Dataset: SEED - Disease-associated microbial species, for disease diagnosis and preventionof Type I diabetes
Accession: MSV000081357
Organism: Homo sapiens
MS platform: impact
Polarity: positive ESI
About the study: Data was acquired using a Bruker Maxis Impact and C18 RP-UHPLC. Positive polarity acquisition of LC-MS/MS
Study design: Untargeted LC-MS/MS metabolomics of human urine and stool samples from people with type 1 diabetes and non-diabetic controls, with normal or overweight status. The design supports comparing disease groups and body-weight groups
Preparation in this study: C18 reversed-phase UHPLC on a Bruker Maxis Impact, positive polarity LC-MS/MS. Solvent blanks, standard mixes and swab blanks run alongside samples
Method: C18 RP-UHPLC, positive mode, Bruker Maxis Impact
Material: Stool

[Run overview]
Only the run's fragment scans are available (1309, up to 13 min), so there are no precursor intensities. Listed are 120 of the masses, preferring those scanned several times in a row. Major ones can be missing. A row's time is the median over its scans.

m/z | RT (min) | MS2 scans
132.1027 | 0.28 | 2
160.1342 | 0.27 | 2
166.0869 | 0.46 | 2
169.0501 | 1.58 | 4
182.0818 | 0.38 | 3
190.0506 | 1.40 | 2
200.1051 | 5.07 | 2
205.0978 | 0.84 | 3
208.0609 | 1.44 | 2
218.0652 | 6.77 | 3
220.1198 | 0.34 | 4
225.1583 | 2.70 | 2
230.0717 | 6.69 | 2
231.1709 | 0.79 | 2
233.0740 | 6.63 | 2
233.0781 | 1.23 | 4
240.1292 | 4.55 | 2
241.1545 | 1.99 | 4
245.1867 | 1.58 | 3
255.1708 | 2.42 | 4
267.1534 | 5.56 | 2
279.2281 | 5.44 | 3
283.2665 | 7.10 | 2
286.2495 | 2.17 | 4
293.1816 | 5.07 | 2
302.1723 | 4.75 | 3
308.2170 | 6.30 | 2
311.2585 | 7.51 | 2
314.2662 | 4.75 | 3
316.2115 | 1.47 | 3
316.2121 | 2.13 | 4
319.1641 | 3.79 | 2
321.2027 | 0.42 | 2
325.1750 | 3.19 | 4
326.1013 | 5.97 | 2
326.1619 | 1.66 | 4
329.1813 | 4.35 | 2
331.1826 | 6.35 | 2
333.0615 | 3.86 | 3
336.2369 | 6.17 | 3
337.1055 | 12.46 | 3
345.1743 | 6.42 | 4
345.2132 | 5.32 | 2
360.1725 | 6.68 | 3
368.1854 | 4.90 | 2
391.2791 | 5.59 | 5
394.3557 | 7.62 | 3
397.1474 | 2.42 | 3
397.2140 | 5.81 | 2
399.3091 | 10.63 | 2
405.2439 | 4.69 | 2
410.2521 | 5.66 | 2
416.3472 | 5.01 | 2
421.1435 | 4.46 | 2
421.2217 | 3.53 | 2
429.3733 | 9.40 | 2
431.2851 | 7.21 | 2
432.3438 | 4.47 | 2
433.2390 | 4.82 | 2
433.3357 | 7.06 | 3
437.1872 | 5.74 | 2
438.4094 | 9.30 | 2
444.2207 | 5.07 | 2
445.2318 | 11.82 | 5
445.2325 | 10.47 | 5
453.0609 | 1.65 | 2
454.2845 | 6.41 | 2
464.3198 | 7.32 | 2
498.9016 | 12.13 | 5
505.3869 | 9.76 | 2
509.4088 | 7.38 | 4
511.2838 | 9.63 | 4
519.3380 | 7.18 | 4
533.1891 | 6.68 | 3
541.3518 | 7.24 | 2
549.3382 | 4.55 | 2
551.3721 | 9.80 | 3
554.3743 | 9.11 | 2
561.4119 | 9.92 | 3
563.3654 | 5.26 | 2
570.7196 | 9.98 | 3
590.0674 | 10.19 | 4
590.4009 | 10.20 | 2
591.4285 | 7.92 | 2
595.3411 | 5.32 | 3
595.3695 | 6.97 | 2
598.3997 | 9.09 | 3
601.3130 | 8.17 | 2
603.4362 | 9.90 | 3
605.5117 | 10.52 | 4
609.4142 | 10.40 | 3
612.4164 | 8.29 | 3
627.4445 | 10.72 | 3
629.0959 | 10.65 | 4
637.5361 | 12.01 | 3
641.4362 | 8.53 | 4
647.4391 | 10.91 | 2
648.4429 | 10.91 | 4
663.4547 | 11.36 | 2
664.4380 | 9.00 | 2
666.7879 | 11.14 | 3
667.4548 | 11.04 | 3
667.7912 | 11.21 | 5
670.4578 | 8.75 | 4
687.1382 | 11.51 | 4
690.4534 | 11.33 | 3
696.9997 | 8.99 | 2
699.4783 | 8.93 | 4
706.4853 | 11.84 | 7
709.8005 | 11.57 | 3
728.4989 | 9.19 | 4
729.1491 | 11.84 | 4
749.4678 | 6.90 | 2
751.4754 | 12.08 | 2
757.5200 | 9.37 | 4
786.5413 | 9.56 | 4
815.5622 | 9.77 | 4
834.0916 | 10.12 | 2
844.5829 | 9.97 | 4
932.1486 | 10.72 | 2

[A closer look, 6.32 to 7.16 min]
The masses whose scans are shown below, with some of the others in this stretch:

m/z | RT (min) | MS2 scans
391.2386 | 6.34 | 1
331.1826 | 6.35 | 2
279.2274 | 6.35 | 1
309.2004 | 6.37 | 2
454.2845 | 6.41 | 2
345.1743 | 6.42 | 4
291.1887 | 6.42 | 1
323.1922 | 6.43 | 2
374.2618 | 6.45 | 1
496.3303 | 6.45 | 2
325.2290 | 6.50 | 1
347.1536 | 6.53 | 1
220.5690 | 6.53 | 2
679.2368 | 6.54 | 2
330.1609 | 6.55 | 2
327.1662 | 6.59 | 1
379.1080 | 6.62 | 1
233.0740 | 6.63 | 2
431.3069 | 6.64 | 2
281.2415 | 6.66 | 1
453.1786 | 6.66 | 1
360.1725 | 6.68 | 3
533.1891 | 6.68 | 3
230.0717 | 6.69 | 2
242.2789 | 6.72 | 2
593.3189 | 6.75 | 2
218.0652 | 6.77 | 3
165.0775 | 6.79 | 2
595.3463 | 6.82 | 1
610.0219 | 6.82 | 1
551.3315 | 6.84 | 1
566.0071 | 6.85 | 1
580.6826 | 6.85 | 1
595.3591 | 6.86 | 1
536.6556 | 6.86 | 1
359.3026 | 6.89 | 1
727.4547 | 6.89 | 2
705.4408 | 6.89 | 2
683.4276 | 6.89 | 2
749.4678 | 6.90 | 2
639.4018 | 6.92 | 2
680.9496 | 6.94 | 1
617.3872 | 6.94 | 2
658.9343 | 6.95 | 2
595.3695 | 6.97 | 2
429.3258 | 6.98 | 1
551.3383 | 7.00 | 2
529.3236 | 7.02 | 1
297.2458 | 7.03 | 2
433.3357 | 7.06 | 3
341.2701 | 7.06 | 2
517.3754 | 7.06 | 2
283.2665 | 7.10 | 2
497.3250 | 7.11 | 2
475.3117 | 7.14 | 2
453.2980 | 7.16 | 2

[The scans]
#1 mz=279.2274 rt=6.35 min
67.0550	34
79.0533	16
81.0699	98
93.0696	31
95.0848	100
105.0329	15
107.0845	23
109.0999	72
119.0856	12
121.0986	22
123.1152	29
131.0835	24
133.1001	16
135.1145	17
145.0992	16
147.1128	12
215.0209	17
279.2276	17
Formula candidates: C13H31N2O4+ 0.71. The first would be C13H30N2O4 as [M+H]+. If C13H31N2O4+: fragments: 109.0999 C8H13+, 95.0848 C7H11+, 81.0699 C6H9+.

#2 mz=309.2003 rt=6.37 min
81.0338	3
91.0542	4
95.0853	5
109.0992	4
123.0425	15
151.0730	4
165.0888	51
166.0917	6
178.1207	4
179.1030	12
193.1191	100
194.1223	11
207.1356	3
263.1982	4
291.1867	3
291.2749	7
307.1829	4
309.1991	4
Formula candidates: C13H29N2O6+ 0.53. The first would be C13H28N2O6 as [M+H]+. If C13H29N2O6+: peaks explained: 263.1982 C12H27N2O4+, 193.1191 C7H17N2O4+, 179.1030 C6H15N2O4+, 165.0888 C5H13N2O4+, 123.0425 C7H7O2+, 95.0853 C7H11+.

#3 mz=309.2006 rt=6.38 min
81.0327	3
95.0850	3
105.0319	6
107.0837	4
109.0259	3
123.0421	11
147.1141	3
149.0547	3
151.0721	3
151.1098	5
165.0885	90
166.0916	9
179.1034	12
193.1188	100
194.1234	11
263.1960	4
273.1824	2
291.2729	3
Formula candidates: C13H29N2O6+ 0.20.

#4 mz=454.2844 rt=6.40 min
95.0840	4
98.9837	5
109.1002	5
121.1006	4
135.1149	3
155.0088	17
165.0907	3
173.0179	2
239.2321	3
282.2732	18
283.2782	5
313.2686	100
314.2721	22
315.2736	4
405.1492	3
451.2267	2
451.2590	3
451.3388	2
Ion formula probably C24H40NO7+. This spectrum alone may not be enough to confirm it. Some main peaks are unassigned, so the spectrum may be mixed.

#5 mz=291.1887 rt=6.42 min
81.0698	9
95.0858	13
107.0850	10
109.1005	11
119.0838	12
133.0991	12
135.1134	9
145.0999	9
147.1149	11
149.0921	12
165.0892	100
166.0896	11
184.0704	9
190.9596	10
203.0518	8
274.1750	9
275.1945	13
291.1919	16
Formula candidates: C13H27N2O5+ 0.10.

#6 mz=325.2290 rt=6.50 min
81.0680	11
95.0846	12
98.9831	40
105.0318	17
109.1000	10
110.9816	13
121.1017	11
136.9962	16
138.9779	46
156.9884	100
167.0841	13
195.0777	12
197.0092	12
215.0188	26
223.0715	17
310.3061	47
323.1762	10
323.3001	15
Ion formula probably C21H34K+. Another ion of the same compound would help confirm this. Some main peaks are unassigned, so the spectrum may be mixed.

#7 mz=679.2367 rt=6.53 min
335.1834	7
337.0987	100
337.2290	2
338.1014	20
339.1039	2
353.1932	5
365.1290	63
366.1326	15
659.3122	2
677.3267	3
Formula candidates: C36H39O13+ 0.14.

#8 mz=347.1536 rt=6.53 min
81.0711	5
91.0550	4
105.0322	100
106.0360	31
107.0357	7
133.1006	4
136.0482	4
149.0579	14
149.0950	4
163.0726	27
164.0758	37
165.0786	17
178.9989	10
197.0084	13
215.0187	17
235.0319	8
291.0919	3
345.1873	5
Ion formula probably C19H23O6+. This spectrum alone may not be enough to confirm it. Some main peaks are unassigned, so the spectrum may be mixed.

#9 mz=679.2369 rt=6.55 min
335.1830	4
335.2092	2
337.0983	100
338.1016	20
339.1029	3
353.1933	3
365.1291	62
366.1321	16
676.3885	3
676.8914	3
Formula candidates: C36H39O13+ 0.11; C43H35O8+ 0.09.

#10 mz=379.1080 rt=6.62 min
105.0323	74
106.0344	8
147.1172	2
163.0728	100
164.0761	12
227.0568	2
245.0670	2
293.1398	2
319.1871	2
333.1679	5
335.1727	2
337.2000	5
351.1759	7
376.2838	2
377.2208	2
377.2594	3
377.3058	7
Formula candidates: C16H19N4O5S+ 0.15.

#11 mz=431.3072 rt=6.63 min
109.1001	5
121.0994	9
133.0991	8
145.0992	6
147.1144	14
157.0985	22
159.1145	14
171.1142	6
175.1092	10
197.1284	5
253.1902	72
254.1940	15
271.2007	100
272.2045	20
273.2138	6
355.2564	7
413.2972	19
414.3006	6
Precursor loses H2O to 413.2972. Ion formula probably C22H43N2O6+. A better scan would help confirm this.
Ranked candidates for C22H42N2O6 [M+H]+: N-3-hydroxy-13-methyl-hexadecanoyl glycyl-serine, CC(C)CCCCCCCCCCCC(O)CC(=O)NCC(=O)NC(CO)C(=O)O (28%) | something else (72%)

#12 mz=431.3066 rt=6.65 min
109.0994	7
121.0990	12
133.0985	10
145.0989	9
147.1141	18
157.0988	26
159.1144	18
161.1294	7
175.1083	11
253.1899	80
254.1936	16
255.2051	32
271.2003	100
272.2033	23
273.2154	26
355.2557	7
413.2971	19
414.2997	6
Precursor loses H2O to 413.2971. Ion formula probably C22H43N2O6+. A better scan would help confirm this.

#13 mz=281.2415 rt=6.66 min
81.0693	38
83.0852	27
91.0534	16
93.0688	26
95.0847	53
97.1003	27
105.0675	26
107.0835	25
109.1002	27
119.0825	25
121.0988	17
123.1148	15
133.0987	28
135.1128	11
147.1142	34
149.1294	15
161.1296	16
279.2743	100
No annotation.

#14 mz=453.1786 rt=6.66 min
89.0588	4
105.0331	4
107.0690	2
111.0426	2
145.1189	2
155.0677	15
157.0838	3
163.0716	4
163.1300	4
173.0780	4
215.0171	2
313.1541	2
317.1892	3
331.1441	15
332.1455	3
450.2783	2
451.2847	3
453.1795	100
Small ions: 107.0690 C4H11O3+, 89.0588 C4H9O2+. Often a marker: 89.0588 (polyethylene glycol unit); isomers are possible.

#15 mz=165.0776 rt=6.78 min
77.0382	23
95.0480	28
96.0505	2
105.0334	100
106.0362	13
Formula candidates: C7H9N4O+ 0.80. The first would be C7H8N4O as [M+H]+.

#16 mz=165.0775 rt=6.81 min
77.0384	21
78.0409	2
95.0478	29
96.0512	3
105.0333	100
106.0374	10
Formula candidates: C7H9N4O+ 0.78. The first would be C7H8N4O as [M+H]+.

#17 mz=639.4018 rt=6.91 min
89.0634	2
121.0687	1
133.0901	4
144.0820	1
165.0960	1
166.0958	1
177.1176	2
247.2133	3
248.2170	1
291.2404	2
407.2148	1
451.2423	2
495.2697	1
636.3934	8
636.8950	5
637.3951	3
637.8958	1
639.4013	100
Ion formula probably C33H60NaO10+. Another ion of the same compound would help confirm this.

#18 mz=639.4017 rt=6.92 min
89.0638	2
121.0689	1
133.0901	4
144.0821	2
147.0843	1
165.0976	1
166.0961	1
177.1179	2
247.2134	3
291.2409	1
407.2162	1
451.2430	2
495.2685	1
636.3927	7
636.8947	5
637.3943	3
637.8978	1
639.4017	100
Ion formula probably C33H60NaO10+. Another ion of the same compound would help confirm this.

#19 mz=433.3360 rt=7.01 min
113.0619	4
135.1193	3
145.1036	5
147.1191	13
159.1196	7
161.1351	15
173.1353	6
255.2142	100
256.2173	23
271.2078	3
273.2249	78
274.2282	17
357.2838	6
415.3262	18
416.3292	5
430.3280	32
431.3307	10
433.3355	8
Precursor loses H2O to 415.3262. Assigned product ions: 415.3262 C27H43O3+, 273.2249 C19H29O+, 255.2142 C19H27+. Tentatively Barbourgenin, CC1C2C(CC3C4CCC5CC(O)CCC5(C)C4CCC32C)OC12CCC(CO)CO2 or a related isomer (C27H44O4, [M+H]+).

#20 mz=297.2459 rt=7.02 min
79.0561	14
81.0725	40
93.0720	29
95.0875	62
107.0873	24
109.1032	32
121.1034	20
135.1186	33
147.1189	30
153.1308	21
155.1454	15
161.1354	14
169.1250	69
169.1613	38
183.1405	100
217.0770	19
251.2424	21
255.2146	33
Precursor loses CH2O2 to 251.2424. Composition C18H33O3+; not identified further. A better scan would help confirm this. Some main peaks are unassigned, so the spectrum may be mixed.

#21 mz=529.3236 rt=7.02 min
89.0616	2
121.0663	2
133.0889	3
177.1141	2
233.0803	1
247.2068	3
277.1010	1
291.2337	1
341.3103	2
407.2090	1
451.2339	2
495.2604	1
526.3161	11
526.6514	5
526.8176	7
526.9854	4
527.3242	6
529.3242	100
Ion formula probably C26H51NaO7P+. Another ion of the same compound would help confirm this.

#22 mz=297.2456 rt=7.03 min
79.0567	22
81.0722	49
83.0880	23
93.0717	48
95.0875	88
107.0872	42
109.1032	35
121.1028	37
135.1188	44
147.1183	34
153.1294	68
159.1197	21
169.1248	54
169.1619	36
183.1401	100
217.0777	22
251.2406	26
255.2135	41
Precursor loses CH2O2 to 251.2406. Composition C18H33O3+; not identified further. A better scan would help confirm this.

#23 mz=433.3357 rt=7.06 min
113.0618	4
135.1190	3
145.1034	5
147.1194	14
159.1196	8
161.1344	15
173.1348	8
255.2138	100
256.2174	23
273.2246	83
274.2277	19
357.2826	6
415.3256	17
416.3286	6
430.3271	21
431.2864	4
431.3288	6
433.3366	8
Precursor loses H2O to 415.3256. Peaks explained: 415.3256 C27H43O3+, 273.2246 C19H29O+, 255.2138 C19H27+. Tentatively Barbourgenin, CC1C2C(CC3C4CCC5CC(O)CCC5(C)C4CCC32C)OC12CCC(CO)CO2 or a related isomer (C27H44O4, [M+H]+).

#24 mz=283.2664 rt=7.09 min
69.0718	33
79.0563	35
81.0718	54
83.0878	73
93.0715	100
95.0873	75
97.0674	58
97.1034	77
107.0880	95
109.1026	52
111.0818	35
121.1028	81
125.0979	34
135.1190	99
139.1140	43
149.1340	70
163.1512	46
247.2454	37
Precursor loses 2 H2O to 247.2454. Assigned product ions: 121.1028 C9H13+, 93.0715 C7H9+. C18H35O2+; most likely C18H34O2 as [M+H]+. No structure assigned. Likely class: Fatty Acyls.

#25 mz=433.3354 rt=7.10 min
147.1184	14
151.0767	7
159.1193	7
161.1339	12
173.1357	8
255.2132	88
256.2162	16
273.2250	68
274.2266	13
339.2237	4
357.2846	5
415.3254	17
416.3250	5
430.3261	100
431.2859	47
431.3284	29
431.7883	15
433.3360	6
Precursor loses H2O to 415.3254. Fragment formulas: 415.3254 C27H43O3+, 273.2250 C19H29O+, 255.2132 C19H27+. C27H45O4+; most likely C27H44O4 as [M+H]+. No structure assigned.

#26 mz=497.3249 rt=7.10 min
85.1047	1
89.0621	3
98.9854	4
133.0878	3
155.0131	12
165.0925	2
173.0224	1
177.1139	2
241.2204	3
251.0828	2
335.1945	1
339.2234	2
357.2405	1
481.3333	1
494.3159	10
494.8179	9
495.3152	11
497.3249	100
Ion formula probably C24H50O8P+.

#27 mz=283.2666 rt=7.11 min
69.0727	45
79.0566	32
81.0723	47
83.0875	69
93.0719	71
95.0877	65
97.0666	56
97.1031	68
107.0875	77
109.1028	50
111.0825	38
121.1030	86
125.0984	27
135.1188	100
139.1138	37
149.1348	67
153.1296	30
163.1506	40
C18H35O2+; most likely C18H34O2 as [M+H]+. No structure assigned. A better scan would help confirm this.

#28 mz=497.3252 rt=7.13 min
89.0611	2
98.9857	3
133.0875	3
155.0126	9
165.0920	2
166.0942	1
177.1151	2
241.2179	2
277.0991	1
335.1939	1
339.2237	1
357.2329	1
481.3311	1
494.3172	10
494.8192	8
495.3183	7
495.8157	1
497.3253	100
Peaks explained: 241.2179 C15H29O2+, 133.0875 C6H13O3+, 98.9857 H4O4P+, 89.0611 C4H9O2+. Ion formula probably C24H50O8P+.

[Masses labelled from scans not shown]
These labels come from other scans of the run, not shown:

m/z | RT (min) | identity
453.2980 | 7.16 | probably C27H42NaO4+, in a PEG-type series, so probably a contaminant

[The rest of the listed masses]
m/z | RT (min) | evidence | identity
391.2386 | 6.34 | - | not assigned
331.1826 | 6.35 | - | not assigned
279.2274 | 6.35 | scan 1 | not assigned
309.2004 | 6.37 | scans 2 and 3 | not assigned
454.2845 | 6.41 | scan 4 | tentatively C24H40NO7+ (the spectrum may be mixed)
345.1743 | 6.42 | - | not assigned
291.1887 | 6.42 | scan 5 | not assigned
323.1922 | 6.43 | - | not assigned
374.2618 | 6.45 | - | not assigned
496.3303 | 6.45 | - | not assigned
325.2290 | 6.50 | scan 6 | tentatively C21H34K+ (the spectrum may be mixed)
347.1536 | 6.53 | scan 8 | tentatively C19H23O6+ (the spectrum may be mixed)
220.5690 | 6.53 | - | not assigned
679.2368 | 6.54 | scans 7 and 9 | not assigned
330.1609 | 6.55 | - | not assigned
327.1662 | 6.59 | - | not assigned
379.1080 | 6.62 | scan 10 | not assigned
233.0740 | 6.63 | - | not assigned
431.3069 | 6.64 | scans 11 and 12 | tentatively C22H43N2O6+
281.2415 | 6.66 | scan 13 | not assigned
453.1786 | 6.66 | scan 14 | not assigned
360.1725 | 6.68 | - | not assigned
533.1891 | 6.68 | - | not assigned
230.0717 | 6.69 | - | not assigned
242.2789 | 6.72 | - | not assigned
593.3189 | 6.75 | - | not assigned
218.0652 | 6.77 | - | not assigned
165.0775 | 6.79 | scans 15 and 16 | not assigned
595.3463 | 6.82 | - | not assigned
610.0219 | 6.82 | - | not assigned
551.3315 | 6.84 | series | probably a PEG-type polymer or detergent, one of a series with steps of C2H4O
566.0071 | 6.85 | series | probably a PEG-type polymer or detergent, one of a series with steps of C2H4O
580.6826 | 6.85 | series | probably a PEG-type polymer or detergent, one of a series with steps of C2H4O
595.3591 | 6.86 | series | probably a PEG-type polymer or detergent, one of a series with steps of C2H4O
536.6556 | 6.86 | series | probably a PEG-type polymer or detergent, one of a series with steps of C2H4O
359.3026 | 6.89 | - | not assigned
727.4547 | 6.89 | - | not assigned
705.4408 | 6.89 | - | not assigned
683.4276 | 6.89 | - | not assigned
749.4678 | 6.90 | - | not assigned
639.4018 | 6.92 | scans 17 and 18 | tentatively C33H60NaO10+
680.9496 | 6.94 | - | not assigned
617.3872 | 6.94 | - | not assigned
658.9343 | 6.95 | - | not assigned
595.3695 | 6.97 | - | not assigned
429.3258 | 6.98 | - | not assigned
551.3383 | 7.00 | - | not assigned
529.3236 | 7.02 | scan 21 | tentatively C26H51NaO7P+
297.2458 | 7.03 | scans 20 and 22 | probably C18H33O3+ (the spectrum may be mixed)
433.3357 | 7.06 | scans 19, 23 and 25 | tentatively Barbourgenin or an isomer, C27H44O4 [M+H]+
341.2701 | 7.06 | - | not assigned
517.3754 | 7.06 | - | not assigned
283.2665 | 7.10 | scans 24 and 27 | probably C18H34O2 [M+H]+
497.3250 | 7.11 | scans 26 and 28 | tentatively C24H50O8P+, in a PEG-type series, so probably a contaminant
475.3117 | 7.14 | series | probably a PEG-type polymer or detergent, one of a series with steps of C2H4O